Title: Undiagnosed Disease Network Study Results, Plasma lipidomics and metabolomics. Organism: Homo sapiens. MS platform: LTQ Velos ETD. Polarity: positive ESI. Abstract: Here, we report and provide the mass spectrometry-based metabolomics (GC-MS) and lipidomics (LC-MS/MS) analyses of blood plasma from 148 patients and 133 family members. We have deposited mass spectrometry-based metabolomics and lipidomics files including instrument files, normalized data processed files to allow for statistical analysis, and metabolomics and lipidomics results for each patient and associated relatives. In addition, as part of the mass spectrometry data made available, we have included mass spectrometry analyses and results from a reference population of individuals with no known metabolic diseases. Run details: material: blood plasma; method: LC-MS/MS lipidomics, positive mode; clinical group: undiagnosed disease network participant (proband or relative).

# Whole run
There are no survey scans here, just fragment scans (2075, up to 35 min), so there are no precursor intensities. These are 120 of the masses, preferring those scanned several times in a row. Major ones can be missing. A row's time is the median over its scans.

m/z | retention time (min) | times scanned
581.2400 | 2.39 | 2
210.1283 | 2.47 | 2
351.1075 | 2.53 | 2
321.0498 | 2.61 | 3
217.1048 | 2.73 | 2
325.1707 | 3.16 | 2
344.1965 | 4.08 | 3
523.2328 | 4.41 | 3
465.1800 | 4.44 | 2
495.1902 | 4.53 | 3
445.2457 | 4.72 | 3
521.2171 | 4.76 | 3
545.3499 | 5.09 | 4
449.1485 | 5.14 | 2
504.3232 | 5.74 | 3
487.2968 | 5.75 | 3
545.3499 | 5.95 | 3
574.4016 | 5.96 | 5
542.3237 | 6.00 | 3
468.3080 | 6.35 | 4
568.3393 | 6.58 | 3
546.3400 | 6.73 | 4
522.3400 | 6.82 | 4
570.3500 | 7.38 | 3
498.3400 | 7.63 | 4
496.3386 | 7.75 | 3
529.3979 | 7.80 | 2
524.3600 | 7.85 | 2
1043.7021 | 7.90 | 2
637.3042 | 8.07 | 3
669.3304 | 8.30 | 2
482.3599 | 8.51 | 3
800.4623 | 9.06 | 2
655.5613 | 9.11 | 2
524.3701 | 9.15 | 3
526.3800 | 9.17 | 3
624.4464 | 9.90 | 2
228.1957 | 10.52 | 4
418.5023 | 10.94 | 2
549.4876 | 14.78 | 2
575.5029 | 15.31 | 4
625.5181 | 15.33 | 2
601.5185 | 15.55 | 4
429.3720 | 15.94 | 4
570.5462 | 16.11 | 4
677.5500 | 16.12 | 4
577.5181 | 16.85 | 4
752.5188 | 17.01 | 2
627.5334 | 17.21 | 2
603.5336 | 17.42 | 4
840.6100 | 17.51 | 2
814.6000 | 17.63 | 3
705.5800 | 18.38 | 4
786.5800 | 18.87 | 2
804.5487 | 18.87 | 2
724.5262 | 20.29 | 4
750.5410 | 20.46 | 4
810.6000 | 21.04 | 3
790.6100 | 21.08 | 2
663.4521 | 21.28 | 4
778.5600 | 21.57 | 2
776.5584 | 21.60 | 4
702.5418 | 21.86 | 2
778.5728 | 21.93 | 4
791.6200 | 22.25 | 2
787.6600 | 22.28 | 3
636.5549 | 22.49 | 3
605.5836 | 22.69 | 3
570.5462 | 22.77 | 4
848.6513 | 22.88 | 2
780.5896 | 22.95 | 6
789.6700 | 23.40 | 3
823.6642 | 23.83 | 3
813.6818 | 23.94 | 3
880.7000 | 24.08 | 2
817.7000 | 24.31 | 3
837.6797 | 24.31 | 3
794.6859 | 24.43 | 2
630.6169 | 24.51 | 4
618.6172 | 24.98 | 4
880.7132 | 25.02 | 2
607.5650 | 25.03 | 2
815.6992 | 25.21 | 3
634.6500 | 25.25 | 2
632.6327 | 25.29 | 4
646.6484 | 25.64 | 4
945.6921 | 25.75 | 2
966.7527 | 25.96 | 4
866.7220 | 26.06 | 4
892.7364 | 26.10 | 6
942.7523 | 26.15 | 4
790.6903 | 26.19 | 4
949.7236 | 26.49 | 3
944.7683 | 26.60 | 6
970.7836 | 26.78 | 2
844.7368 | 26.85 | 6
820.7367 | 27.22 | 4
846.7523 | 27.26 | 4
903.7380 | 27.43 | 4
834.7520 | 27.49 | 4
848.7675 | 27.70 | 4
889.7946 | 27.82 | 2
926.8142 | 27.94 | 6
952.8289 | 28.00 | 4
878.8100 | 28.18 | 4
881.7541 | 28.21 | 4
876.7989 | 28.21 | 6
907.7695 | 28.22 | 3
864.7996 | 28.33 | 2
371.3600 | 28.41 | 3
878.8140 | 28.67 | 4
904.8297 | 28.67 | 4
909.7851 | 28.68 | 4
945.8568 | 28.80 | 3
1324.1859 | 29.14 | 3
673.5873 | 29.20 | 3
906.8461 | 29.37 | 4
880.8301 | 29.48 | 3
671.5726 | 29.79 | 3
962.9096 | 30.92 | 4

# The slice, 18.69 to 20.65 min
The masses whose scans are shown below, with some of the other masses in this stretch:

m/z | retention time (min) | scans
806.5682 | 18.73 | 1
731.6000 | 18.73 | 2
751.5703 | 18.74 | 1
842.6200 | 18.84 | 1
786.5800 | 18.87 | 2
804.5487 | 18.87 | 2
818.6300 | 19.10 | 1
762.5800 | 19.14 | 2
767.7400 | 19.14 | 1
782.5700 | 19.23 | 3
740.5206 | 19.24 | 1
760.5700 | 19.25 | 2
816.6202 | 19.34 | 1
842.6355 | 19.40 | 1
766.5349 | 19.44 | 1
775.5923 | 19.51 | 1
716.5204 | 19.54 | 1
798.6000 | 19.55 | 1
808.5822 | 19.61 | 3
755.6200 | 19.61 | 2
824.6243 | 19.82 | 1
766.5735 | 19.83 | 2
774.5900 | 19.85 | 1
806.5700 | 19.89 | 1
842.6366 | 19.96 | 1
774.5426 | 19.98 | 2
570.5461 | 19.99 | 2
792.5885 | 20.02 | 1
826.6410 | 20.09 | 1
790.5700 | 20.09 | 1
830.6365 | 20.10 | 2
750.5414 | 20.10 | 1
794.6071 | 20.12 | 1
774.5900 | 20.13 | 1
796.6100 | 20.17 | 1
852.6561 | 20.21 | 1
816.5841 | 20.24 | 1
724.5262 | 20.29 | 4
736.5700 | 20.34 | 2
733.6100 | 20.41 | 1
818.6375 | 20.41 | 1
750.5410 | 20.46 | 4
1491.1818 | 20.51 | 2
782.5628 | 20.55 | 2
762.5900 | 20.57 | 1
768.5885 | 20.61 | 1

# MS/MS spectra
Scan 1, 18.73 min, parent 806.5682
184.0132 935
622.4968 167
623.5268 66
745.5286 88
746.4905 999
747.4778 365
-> C46H81NO8P+; most likely C46H80NO8P as [M+H]+. No structure assigned. (p = 0.88). Class: Glycerophospholipids. This scan alone may not settle the call.
Peak assignments:
- 746.4905 C43H71O8P+•

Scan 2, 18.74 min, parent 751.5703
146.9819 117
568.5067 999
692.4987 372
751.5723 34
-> [M+Na]+ of SM 36:2;O2, C41H81N2O6P. (p = 1.00).
Peak assignments:
- 146.9819 C2H5NaO4P+
- 692.4987 C38H72NNaO6P+ loss of C3H9N
- 751.5723 precursor

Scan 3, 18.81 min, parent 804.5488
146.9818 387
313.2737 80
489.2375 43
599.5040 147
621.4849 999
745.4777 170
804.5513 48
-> C44H80NNaO8P+; most likely C44H80NO8P as [M+Na]+. No structure assigned. (p = 0.95). Class: Glycerophospholipids.
Peak assignments:
- 146.9818 C2H5NaO4P+
- 313.2737 C19H37O3+
- 489.2375 C25H39NaO6P+
- 599.5040 C39H67O4+
- 745.4777 C41H71NaO8P+ loss of C3H9N
- 804.5513 precursor

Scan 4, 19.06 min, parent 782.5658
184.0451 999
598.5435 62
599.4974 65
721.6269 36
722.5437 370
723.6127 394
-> Tentative composition C42H82NNaO8P+.

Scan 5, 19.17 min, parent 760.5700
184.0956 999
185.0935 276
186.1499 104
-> Tentative composition C45H78NO8+. This scan alone may not settle the call.

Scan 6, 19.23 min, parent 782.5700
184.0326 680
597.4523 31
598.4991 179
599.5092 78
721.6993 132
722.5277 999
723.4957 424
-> Tentative composition C44H81NO8P+. This scan alone may not settle the call.

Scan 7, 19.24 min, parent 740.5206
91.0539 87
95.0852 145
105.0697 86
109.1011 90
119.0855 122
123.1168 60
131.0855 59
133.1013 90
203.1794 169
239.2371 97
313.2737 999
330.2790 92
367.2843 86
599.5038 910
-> Level 3: PE 36:4 | C41H74NO8P | [M+H]+.
Peak assignments:
- 91.0539 C7H7+
- 95.0852 C7H11+
- 105.0697 C8H9+
- 109.1011 C8H13+
- 119.0855 C9H11+
- 123.1168 C9H15+
- 131.0855 C10H11+
- 133.1013 C10H13+
- 203.1794 C15H23+
- 239.2371 C16H31O+
- 313.2737 C19H37O3+
- 330.2790 C22H36NO+
- 367.2843 C22H39O4+
- 599.5038 C39H67O4+

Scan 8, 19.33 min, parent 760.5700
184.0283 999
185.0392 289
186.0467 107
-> Tentative composition C45H78NO8+. This scan alone may not settle the call. Much of the strong signal is not assigned to this ion.

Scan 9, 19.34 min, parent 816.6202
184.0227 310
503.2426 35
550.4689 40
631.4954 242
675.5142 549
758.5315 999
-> Tentative composition C44H87N3O8P+. Another ion of the same compound would help confirm this.

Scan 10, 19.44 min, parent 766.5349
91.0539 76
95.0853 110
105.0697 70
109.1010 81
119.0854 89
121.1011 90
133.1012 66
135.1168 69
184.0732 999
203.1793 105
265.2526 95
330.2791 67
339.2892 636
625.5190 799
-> Composition C43H77NO8P+; not identified further. (p = 1.00). Class: Glycerophospholipids.
Peak assignments:
- 91.0539 C7H7+
- 95.0853 C7H11+
- 105.0697 C8H9+
- 109.1010 C8H13+
- 119.0854 C9H11+
- 121.1011 C9H13+
- 133.1012 C10H13+
- 135.1168 C10H15+
- 184.0732 C5H15NO4P+
- 203.1793 C15H23+
- 265.2526 C18H33O+
- 330.2791 C22H36NO+
- 339.2892 C21H39O3+
- 625.5190 C41H69O4+

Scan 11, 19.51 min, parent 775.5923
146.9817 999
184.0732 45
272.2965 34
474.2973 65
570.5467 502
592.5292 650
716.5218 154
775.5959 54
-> Tentative composition C42H84N2O8P+. This scan alone may not settle the call. (p = 0.78).
Peak assignments:
- 184.0732 C5H15NO4P+
- 474.2973 C24H45NO6P+
- 570.5467 C35H72NO4+
- 592.5292 C37H70NO4+
- 716.5218 C39H75NO8P+ loss of C3H9N
- 775.5959 precursor

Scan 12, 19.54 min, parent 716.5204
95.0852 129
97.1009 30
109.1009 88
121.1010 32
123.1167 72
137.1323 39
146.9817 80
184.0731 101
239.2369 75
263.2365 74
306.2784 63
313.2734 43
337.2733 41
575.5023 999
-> Composition C39H75NO8P+; not identified further. (p = 1.00). Class: Glycerophospholipids.
Peak assignments:
- 95.0852 C7H11+
- 109.1009 C8H13+
- 123.1167 C9H15+
- 184.0731 C5H15NO4P+
- 239.2369 C16H31O+
- 263.2365 C18H31O+
- 306.2784 C20H36NO+
- 313.2734 C19H37O3+
- 337.2733 C21H37O3+
- 575.5023 C37H67O4+

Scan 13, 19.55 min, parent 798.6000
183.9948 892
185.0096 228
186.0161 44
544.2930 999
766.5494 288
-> Tentative composition C45H85NO8P+. This scan alone may not settle the call. (p = 0.77).
Peak assignments:
- 186.0161 C3H9NO6P+
- 766.5494 C44H79O8P+•

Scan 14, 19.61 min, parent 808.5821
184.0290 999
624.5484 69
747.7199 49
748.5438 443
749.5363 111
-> Tentatively the lipid PC 38:5 (C46H82NO8P, [M+H]+). (p = 0.57).
Peak assignments:
- 184.0290 C8H9O3P+•
- 749.5363 C43H76NO7P+•

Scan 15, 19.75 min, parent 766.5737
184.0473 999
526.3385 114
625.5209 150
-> Tentative composition C44H81NO7P+. Much of the strong signal is not assigned to this ion.

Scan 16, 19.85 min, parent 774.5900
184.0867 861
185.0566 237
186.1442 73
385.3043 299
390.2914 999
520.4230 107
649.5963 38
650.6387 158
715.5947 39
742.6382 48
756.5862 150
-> Tentative composition C46H80NO8+. This scan alone may not settle the call.

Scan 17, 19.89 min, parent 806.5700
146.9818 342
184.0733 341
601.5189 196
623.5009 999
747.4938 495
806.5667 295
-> Likely the lipid PC 36:3 (C44H82NO8P, [M+Na]+). (p = 0.84).
Peak assignments:
- 146.9818 C2H5NaO4P+
- 601.5189 C39H69O4+
- 747.4938 C41H73NaO8P+ loss of C3H9N
- 806.5667 precursor

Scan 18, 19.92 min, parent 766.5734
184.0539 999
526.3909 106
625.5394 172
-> Tentative composition C44H81NO7P+. This scan alone may not settle the call.

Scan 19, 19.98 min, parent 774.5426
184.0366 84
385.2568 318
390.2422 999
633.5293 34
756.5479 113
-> Composition C45H77NO7P+; not identified further. (p = 0.96). Class: Glycerophospholipids. This scan alone may not settle the call.
Peak assignments:
- 184.0366 C4H11NO5P+
- 390.2422 C26H32NO2+

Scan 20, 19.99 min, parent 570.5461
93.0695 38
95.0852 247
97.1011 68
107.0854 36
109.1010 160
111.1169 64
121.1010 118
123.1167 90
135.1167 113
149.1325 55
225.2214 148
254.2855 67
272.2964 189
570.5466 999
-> Tentative composition C35H72NO4+. This scan alone may not settle the call. (p = 0.59).
Peak assignments:
- 93.0695 C7H9+
- 95.0852 C7H11+
- 97.1011 C7H13+
- 107.0854 C8H11+
- 109.1010 C8H13+
- 111.1169 C8H15+
- 121.1010 C9H13+
- 123.1167 C9H15+
- 135.1167 C10H15+
- 149.1325 C11H17+
- 225.2214 C15H29O+
- 570.5466 precursor

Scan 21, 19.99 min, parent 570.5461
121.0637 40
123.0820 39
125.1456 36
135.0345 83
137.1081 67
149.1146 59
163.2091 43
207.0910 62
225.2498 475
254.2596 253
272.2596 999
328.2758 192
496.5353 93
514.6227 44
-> Tentative composition C35H72NO4+. This scan alone may not settle the call.

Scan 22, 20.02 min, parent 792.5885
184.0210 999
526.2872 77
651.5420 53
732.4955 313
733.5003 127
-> Tentative composition C46H83NO7P+. Much of the strong signal is not assigned to this ion.

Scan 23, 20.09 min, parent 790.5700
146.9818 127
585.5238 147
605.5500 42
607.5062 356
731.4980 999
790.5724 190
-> C44H82NNaO7P+; most likely C44H82NO7P as [M+Na]+. No structure assigned. (p = 0.77). Class: Glycerophospholipids.
Peak assignments:
- 146.9818 C2H5NaO4P+
- 731.4980 C41H73NaO7P+ loss of C3H9N
- 790.5724 precursor

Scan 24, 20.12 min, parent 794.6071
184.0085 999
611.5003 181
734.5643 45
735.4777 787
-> Tentative composition C46H85NO7P+. This scan alone may not settle the call.

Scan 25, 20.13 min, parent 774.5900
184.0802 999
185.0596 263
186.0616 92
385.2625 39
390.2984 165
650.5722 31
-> Tentative composition C43H83NO8P+. What was isolated is the M+2 isotope of that ion.

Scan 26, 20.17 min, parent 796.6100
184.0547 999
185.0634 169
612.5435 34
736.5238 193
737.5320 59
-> Tentative composition C46H85NO7P+. What was isolated is the M+2 isotope of that ion.

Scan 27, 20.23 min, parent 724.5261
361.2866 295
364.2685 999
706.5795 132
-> Tentative composition C41H75NO7P+. This scan alone may not settle the call.

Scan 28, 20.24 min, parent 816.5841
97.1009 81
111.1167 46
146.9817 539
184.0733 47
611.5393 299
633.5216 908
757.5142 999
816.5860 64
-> C46H84NNaO7P+; most likely C46H84NO7P as [M+Na]+. No structure assigned. (p = 0.95). Class: Glycerophospholipids.
Peak assignments:
- 97.1009 C7H13+
- 111.1167 C8H15+
- 146.9817 C2H5NaO4P+
- 757.5142 C43H75NaO7P+ loss of C3H9N
- 816.5860 precursor

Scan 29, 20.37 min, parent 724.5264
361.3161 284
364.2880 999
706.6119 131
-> Tentatively the lipid PE 36:3 (C41H76NO8P, [M+H-H2O]+). This scan alone may not settle the call. (p = 0.66)

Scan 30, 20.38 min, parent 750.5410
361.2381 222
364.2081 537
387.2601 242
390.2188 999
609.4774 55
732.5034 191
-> Tentative composition C43H77NO7P+. (p = 0.79). Class: Glycerophospholipids. This scan alone may not settle the call.
Peak assignments:
- 361.2381 C22H33O4+
- 390.2188 C22H33NO3P+

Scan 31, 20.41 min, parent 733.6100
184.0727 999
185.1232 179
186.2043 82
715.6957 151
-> Tentative formulas, best first: C49H81O4+ 0.13.

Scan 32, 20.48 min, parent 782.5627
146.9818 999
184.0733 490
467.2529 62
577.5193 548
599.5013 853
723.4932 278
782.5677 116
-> [M+Na]+ of PC 34:1, C42H82NO8P. (p = 0.97).
Peak assignments:
- 146.9818 C2H5NaO4P+
- 467.2529 C23H41NaO6P+
- 577.5193 C37H69O4+
- 723.4932 C39H73NaO8P+ loss of C3H9N
- 782.5677 precursor

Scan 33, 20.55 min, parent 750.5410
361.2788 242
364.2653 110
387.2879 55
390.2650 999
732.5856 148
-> Composition C43H77NO7P+; not identified further. (p = 0.98). Class: Glycerophospholipids. This scan alone may not settle the call.
Peak assignments:
- 387.2879 C25H39O3+
- 390.2650 C23H36NO4+

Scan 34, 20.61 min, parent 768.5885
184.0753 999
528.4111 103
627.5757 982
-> Tentative composition C44H83NO7P+.

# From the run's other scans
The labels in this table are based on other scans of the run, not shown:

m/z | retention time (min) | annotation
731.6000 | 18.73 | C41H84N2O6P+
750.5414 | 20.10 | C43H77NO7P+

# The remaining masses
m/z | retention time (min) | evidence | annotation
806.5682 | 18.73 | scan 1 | probably C46H80NO8P [M+H]+
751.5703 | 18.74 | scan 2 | SM 36:2;O2, C41H81N2O6P [M+Na]+
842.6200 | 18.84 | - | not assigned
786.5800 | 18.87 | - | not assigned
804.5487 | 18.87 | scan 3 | probably C44H80NO8P [M+Na]+
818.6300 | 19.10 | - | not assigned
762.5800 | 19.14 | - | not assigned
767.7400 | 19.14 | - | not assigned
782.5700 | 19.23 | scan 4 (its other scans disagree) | tentatively C42H82NNaO8P+
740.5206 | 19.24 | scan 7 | PE 36:4, C41H74NO8P [M+H]+
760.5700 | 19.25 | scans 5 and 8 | tentatively C45H78NO8+
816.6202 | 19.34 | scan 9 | tentatively C44H87N3O8P+
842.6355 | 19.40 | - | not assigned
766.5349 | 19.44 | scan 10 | C43H77NO8P+
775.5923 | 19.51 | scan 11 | tentatively C42H84N2O8P+
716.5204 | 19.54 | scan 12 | C39H75NO8P+
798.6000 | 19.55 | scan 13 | tentatively C45H85NO8P+
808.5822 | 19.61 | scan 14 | tentatively PC 38:5, C46H82NO8P [M+H]+
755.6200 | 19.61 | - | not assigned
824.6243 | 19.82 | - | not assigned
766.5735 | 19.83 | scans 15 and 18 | tentatively C44H81NO7P+ (the spectrum may be mixed)
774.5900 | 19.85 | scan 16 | tentatively C46H80NO8+
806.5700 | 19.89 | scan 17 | likely PC 36:3, C44H82NO8P [M+Na]+
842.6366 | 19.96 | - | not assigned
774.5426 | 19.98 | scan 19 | probably C45H77NO7P+
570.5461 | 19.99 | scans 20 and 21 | tentatively C35H72NO4+
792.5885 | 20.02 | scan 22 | tentatively C46H83NO7P+ (the spectrum may be mixed)
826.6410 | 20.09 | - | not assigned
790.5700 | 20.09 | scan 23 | probably C44H82NO7P [M+Na]+
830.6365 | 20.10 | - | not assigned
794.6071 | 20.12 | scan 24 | tentatively C46H85NO7P+
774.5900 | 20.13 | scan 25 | perhaps an isotope peak of C43H83NO8P+
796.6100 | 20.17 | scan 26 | perhaps an isotope peak of C46H85NO7P+
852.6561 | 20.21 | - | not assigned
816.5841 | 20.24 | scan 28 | probably C46H84NO7P [M+Na]+
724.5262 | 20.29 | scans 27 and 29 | tentatively PE 36:3, C41H76NO8P [M+H-H2O]+
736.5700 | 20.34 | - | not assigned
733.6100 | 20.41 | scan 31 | not assigned
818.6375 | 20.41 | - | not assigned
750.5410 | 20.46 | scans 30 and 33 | tentatively C43H77NO7P+
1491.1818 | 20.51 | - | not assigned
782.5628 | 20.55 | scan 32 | PC 34:1, C42H82NO8P [M+Na]+
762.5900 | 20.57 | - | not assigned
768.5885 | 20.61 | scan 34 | tentatively C44H83NO7P+